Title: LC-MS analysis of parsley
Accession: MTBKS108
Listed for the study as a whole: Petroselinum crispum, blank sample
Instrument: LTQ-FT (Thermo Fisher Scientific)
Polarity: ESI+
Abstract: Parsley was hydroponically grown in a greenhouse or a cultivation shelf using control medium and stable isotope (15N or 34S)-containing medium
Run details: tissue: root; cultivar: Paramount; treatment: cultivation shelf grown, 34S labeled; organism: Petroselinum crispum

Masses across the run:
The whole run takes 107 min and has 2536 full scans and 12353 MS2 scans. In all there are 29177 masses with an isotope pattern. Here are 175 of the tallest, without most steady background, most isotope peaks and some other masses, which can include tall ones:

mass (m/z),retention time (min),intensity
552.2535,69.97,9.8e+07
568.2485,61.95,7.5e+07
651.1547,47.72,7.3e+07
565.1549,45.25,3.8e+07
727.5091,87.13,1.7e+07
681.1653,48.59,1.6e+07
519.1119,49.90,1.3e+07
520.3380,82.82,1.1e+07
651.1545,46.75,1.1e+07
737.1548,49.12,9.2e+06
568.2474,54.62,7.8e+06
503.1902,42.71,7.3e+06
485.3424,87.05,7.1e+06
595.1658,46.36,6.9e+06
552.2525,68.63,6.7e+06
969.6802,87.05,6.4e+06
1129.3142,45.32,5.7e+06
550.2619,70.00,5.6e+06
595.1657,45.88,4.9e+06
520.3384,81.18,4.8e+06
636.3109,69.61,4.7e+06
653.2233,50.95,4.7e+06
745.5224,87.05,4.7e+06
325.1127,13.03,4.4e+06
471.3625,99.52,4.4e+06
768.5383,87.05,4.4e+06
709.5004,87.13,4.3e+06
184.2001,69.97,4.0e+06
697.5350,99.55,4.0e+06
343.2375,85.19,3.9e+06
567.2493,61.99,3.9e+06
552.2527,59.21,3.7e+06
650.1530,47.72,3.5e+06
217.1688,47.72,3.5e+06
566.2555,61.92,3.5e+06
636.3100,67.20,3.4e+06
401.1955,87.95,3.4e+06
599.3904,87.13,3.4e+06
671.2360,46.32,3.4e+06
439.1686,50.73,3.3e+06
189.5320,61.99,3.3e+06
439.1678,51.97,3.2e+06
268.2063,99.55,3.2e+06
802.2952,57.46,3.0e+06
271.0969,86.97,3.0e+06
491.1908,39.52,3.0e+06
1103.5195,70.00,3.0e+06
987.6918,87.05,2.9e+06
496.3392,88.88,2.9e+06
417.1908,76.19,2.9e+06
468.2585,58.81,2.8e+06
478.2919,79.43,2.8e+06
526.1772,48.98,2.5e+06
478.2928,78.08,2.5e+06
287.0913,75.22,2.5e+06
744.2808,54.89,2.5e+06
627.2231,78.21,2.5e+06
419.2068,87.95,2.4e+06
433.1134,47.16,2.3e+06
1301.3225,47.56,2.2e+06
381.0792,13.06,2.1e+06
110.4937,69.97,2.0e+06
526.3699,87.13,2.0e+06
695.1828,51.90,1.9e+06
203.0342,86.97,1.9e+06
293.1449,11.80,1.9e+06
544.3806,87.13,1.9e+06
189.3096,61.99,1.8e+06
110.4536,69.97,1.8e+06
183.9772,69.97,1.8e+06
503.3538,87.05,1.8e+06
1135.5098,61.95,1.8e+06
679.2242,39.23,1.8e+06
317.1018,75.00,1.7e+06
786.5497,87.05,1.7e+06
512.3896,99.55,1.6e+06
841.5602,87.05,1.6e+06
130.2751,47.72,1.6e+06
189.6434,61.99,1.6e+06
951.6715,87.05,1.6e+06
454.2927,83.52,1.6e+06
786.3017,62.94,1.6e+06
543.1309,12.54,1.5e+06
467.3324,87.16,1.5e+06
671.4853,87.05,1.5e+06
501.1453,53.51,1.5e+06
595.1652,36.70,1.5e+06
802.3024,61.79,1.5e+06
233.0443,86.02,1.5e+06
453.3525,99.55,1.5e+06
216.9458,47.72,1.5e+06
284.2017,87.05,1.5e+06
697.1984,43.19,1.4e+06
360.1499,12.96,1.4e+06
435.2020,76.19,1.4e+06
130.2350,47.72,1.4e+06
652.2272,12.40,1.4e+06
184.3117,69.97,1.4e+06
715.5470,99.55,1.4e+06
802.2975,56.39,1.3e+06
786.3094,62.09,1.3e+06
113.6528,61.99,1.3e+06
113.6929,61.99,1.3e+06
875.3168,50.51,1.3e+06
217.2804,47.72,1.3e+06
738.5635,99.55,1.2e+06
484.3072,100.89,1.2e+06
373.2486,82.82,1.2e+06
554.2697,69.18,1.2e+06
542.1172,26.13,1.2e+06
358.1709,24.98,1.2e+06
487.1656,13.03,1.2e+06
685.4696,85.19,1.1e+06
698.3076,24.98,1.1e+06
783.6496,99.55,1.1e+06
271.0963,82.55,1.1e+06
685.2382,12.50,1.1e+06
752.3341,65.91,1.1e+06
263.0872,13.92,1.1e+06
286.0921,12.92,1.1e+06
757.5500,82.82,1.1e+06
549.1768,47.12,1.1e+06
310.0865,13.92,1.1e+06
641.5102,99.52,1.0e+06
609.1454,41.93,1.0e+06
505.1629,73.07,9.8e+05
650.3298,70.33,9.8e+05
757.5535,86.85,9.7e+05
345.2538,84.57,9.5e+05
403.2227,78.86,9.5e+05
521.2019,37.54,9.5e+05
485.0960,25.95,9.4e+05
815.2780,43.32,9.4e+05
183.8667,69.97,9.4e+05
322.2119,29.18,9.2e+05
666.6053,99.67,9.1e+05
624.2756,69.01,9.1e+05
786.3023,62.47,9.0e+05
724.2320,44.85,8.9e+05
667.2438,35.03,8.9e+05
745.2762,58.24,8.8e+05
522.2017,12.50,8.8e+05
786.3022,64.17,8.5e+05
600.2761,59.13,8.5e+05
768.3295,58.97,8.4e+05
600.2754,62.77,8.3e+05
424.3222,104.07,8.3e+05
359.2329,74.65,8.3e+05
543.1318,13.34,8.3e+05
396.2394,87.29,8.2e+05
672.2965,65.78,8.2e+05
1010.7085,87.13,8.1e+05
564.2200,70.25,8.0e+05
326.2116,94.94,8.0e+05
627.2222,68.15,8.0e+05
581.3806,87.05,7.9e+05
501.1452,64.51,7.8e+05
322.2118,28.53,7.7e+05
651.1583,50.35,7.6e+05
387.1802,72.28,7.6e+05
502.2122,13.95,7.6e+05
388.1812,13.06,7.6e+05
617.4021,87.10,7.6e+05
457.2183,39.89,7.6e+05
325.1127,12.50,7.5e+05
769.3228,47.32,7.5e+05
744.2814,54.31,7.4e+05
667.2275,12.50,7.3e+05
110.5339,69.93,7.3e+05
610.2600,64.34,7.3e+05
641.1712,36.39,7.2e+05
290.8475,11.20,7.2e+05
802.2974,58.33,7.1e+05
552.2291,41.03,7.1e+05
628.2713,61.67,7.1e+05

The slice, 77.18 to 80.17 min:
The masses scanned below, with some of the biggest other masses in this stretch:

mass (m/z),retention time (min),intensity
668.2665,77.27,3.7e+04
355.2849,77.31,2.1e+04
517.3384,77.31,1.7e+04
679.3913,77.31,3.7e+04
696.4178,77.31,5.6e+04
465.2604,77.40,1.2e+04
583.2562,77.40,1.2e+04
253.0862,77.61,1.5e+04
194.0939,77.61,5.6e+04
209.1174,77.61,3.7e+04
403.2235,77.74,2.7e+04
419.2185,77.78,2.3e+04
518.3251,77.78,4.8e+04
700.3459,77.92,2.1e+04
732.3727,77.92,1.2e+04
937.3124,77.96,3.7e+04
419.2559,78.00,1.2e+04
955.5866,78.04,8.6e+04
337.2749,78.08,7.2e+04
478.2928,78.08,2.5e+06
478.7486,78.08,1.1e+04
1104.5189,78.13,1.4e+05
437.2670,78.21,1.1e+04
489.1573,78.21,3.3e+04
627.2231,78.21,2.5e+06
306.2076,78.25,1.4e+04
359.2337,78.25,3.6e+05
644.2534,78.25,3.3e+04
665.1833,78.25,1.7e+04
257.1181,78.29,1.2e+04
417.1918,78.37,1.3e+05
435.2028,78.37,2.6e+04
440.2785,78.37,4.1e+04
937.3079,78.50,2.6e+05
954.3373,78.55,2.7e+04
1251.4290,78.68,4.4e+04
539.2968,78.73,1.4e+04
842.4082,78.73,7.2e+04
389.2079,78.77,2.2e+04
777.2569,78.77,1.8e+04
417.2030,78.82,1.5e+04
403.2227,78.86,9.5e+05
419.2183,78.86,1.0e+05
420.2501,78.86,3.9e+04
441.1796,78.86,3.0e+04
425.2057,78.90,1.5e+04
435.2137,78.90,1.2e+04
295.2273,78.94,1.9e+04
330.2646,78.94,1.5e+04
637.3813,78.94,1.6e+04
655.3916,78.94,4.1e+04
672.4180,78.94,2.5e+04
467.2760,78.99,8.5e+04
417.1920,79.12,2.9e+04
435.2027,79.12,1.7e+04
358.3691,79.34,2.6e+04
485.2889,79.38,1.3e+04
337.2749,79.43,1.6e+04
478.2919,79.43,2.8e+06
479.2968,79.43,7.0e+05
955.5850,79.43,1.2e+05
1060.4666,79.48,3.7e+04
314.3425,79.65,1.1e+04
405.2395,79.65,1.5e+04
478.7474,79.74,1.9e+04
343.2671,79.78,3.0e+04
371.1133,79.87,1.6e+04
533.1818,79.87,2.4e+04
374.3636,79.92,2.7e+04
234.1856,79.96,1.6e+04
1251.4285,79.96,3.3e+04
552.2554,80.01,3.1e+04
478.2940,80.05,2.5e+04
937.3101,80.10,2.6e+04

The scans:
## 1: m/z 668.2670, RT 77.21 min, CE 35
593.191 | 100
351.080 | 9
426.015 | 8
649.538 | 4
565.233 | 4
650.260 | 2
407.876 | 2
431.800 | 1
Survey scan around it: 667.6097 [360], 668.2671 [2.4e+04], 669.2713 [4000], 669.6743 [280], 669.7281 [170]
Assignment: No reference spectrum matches. Tentative formulas, best first: C35H42NO12+ 0.13.

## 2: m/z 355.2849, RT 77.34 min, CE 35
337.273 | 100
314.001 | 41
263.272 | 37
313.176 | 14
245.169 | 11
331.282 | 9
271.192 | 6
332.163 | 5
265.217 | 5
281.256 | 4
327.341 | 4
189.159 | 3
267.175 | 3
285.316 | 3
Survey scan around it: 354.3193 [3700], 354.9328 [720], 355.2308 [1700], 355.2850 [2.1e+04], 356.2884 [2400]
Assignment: Tentative composition C21H39O4+.

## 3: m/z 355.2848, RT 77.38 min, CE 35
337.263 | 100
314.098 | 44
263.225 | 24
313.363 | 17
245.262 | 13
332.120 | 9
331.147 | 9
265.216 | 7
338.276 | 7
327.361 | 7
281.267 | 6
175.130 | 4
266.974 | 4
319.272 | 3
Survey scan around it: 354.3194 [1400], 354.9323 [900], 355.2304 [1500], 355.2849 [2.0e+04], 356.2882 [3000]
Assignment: Tentative composition C21H39O4+. A better scan would help confirm this. Much of the strong signal is not assigned to this ion.

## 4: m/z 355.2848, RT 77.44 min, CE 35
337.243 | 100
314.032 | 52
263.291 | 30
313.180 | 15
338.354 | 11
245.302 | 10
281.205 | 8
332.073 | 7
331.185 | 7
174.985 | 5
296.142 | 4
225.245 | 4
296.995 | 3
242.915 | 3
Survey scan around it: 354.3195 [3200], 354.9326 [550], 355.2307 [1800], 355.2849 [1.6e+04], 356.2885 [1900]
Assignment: Tentative composition C21H39O4+. A better scan would help confirm this. Much of the strong signal is not assigned to this ion.

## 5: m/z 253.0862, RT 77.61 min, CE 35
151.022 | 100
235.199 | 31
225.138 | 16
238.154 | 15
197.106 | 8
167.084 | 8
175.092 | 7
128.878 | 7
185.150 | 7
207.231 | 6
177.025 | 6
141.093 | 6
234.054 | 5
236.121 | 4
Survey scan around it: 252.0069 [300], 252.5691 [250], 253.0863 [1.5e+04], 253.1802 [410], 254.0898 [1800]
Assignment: Tentative composition C16H13O3+. A better scan would help confirm this. Much of the strong signal is not assigned to this ion.

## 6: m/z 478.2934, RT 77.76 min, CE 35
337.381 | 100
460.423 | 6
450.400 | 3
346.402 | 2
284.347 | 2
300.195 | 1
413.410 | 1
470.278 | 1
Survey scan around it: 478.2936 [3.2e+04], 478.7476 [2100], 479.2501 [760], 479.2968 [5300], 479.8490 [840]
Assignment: Tentative composition C23H45NO7P+. A better scan would help confirm this. Much of the strong signal is not assigned to this ion.

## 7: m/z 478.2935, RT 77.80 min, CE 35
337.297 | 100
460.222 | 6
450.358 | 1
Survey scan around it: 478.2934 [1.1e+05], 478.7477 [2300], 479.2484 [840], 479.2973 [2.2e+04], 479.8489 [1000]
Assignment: Tentatively the lipid LPE 18:2 (C23H44NO7P, [M+H]+). A better scan would help confirm this.

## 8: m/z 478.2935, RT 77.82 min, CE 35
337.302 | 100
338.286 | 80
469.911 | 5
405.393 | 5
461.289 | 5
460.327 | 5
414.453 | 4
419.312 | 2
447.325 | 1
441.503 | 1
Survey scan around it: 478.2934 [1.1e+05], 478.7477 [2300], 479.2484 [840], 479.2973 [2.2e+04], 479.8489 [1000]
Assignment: Tentative composition C23H45NO7P+. A better scan would help confirm this.

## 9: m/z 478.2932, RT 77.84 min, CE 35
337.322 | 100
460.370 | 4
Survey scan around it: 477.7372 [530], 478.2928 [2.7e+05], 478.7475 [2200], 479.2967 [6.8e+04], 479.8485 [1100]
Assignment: Tentative composition C23H45NO7P+. A better scan would help confirm this.

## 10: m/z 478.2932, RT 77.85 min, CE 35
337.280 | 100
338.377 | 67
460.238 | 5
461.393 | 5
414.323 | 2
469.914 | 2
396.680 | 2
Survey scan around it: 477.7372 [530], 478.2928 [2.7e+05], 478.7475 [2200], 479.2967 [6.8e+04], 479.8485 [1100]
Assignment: Tentative composition C23H45NO7P+.

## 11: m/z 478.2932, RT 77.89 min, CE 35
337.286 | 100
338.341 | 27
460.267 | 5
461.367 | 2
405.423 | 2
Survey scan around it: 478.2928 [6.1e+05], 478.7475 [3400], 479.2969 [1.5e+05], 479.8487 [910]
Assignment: Tentatively the lipid LPE 18:2 (C23H44NO7P, [M+H]+).
Fragment ions:
- m/z 337.286 C18H42O3P+
- m/z 338.341 C22H44NO+

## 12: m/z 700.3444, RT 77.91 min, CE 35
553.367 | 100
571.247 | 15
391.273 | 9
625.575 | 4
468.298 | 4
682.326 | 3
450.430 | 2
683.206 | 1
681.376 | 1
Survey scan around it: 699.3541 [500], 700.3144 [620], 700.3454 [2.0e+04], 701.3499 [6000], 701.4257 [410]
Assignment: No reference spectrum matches. Tentative formulas, best first: C34H55NO12P+ 0.38.

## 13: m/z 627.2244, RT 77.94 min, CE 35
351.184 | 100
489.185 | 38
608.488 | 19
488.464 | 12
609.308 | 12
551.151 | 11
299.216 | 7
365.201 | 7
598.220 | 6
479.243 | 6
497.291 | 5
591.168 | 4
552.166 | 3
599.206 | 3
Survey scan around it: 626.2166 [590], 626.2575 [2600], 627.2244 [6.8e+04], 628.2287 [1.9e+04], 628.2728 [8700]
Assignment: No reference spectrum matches. Tentative formulas, best first: C32H34F3N4O4S+ 0.22.

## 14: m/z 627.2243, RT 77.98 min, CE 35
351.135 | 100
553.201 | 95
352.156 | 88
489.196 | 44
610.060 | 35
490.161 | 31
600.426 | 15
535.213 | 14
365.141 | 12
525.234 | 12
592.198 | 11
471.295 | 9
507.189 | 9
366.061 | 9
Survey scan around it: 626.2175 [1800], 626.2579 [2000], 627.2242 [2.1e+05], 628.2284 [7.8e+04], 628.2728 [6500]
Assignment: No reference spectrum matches. Tentative formulas, best first: C32H34F3N4O4S+ 0.22.

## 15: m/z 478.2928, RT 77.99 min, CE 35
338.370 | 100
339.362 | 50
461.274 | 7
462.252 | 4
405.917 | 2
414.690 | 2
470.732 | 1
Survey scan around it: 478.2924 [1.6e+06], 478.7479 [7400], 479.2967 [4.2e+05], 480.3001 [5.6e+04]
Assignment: Tentative composition C23H45NO7P+. A better scan would help confirm this. Much of the strong signal is not assigned to this ion.

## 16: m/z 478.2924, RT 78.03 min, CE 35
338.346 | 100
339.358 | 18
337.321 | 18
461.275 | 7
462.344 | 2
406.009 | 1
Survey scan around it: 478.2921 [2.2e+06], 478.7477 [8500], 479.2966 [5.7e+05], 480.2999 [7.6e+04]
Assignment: Tentative composition C23H45NO7P+. A better scan would help confirm this. Much of the strong signal is not assigned to this ion.

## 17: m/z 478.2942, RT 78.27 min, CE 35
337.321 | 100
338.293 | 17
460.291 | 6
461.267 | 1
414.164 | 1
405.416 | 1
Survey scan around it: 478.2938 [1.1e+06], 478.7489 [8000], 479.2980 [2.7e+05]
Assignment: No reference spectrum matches. Tentative formulas, best first: C22H44N3O6S+ 0.17.

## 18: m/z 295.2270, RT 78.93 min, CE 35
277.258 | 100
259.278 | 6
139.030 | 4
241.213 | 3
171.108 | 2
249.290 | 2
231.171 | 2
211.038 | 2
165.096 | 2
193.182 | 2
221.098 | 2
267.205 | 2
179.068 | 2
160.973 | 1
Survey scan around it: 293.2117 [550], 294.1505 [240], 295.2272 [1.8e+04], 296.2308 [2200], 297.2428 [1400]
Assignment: Tentative composition C18H31O3+. A better scan would help confirm this. Much of the strong signal is not assigned to this ion.

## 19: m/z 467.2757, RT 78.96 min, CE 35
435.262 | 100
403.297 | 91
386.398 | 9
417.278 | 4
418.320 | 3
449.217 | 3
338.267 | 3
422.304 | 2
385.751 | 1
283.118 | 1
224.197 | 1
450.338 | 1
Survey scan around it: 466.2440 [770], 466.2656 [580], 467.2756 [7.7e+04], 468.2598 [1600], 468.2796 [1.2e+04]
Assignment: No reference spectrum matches. Tentative formulas, best first: C24H39N2O7+ 0.20.

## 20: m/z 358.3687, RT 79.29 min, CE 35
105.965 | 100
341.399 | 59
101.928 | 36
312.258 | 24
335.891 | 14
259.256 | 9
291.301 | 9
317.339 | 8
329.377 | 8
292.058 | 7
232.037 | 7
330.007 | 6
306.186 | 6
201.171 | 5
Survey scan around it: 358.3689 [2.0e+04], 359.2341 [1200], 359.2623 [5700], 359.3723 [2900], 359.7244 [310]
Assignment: Ion formula C22H48NO2+; adduct and structure open. A better scan would help confirm this. Much of the strong signal is not assigned to this ion.

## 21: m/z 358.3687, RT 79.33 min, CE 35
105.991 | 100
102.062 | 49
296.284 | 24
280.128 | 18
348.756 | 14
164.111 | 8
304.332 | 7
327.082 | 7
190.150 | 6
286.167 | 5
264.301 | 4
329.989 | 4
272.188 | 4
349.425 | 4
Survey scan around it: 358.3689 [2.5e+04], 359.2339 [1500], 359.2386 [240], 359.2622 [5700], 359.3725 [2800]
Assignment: Ion formula C22H48NO2+; adduct and structure open. A better scan would help confirm this. Much of the strong signal is not assigned to this ion.

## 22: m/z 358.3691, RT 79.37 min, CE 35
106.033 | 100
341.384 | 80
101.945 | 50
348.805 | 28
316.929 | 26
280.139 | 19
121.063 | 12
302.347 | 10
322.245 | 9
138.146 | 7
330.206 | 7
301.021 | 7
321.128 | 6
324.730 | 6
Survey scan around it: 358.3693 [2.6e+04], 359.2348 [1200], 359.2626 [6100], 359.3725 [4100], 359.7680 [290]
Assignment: Tentative composition C22H48NO2+. A better scan would help confirm this. Much of the strong signal is not assigned to this ion.

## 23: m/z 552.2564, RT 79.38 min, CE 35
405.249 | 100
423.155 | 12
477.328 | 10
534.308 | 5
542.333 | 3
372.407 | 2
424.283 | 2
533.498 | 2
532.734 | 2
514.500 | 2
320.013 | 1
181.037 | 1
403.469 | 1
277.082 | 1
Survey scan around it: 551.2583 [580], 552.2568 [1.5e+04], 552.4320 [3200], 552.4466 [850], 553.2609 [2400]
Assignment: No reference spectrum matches. Tentative formulas, best first: C29H39NNaO8+ 0.39.

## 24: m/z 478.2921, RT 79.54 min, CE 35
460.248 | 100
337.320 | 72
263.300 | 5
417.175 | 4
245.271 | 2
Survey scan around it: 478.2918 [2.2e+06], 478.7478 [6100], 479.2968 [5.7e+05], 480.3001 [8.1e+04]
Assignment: Tentative composition C23H45NO7P+. A better scan would help confirm this. Much of the strong signal is not assigned to this ion.

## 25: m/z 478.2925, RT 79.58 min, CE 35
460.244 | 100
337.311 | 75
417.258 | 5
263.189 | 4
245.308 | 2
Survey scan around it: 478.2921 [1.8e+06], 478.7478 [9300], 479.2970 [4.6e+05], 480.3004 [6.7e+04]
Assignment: Tentative composition C23H45NO7P+. A better scan would help confirm this. Much of the strong signal is not assigned to this ion.

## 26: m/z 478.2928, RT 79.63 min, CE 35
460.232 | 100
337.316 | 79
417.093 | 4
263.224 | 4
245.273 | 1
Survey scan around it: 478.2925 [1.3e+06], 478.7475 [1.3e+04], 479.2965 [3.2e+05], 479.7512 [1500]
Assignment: Tentative composition C23H45NO7P+. A better scan would help confirm this. Much of the strong signal is not assigned to this ion.

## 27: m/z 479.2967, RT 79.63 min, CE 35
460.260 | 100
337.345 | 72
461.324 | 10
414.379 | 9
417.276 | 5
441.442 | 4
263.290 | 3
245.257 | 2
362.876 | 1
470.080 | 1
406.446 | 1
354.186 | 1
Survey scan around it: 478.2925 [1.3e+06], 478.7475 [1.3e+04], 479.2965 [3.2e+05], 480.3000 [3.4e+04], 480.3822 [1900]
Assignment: Tentative composition C23H45NO7P+. What was isolated is the M+1 isotope of that ion.

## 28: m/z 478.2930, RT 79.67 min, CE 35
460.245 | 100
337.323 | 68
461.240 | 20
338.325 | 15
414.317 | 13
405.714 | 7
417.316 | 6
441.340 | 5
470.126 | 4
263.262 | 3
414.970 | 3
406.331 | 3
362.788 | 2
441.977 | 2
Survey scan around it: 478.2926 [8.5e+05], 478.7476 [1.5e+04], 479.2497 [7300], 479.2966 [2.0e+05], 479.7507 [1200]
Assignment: Tentative composition C23H45NO7P+. A better scan would help confirm this. Much of the strong signal is not assigned to this ion.

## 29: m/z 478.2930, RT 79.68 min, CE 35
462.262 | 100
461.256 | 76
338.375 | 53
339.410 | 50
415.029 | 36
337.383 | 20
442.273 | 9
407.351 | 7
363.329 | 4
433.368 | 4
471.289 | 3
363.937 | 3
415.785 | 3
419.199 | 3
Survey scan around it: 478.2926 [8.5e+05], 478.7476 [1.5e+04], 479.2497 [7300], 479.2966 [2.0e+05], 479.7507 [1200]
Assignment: Tentative composition C23H45NO7P+. A better scan would help confirm this.

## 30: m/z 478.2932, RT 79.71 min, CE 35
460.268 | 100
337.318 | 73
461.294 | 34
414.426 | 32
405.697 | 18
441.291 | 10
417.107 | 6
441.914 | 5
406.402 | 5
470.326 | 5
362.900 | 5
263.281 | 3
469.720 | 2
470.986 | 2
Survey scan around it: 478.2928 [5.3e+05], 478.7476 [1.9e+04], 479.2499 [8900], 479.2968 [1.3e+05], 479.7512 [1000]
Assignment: Tentative composition C23H45NO7P+. A better scan would help confirm this. Much of the strong signal is not assigned to this ion.

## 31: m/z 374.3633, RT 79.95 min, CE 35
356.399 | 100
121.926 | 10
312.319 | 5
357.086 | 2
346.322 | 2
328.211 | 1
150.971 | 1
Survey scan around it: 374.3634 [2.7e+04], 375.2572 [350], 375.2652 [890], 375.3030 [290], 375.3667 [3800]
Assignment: Tentative composition C22H48NO3+. A better scan would help confirm this. Much of the strong signal is not assigned to this ion.

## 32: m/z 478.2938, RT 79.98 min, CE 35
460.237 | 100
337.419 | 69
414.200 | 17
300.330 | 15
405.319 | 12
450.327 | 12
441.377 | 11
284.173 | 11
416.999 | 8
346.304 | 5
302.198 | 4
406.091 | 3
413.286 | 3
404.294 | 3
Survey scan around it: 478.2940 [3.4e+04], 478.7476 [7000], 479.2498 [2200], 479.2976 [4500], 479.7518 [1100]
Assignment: Tentative composition C23H45NO7P+. A better scan would help confirm this. Much of the strong signal is not assigned to this ion.

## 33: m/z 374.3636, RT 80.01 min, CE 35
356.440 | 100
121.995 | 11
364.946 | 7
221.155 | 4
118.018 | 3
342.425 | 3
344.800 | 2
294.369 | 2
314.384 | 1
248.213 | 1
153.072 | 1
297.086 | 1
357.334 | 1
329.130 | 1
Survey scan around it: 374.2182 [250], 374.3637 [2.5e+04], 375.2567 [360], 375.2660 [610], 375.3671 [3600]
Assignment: Tentative composition C22H48NO3+. A better scan would help confirm this. Much of the strong signal is not assigned to this ion.

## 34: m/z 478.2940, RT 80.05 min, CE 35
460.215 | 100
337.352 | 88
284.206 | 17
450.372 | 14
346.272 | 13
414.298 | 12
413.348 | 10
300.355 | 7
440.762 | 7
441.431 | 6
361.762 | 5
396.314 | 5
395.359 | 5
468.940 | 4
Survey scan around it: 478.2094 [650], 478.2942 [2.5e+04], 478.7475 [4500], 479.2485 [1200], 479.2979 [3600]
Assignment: Tentative composition C23H45NO7P+. A better scan would help confirm this. Much of the strong signal is not assigned to this ion.

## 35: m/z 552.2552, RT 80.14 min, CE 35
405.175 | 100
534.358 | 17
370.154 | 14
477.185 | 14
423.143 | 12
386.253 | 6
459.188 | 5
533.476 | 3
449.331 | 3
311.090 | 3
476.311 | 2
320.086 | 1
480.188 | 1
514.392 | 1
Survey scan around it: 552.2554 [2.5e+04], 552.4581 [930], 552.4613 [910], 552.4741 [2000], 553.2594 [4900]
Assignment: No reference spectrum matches. Tentative formulas, best first: C26H38N3O10+ 0.20.

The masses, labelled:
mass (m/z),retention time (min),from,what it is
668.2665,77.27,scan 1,unlabelled
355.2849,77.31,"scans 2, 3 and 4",tentatively C21H39O4+
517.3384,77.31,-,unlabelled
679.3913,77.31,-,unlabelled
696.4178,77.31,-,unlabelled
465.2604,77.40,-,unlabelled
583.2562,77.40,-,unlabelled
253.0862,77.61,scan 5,tentatively C16H13O3+ (the spectrum may be mixed)
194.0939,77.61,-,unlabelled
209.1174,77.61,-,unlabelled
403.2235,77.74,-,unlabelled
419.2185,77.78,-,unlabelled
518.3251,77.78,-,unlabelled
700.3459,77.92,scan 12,unlabelled
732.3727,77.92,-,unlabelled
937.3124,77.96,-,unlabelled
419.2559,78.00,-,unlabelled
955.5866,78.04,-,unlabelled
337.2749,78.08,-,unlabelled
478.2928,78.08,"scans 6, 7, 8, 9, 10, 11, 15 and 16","tentatively LPE 18:2, C23H44NO7P [M+H]+"
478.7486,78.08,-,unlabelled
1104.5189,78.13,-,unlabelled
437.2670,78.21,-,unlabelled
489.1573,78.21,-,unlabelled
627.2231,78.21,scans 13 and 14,unlabelled
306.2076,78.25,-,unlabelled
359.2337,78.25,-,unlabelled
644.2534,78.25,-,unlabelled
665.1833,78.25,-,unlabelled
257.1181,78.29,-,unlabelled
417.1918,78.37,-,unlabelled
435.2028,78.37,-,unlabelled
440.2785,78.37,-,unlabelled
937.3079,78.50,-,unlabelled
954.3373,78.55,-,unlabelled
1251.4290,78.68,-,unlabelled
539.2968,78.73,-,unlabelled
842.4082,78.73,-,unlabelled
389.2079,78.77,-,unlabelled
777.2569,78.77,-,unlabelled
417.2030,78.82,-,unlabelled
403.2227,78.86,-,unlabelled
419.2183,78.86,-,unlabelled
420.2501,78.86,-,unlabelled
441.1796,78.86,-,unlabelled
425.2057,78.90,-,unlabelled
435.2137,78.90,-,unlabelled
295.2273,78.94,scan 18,tentatively C18H31O3+ (the spectrum may be mixed)
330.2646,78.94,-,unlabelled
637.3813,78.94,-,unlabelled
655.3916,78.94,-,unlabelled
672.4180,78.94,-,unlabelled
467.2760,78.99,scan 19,unlabelled
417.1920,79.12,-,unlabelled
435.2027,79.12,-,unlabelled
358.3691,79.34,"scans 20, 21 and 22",probably C22H48NO2+ (the spectrum may be mixed)
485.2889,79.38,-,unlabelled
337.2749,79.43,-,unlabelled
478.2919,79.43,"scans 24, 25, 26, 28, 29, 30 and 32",tentatively C23H45NO7P+ (the spectrum may be mixed)
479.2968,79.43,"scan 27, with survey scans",probably an isotope peak of 478.2919
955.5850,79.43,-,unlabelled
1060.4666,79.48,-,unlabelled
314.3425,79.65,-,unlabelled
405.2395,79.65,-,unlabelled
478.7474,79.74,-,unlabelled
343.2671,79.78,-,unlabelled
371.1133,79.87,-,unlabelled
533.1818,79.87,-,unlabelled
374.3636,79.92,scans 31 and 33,tentatively C22H48NO3+ (the spectrum may be mixed)
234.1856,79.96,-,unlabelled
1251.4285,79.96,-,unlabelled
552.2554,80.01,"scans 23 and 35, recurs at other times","unlabelled (perhaps background, or a peak's tail)"
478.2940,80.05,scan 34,tentatively C23H45NO7P+ (the spectrum may be mixed)
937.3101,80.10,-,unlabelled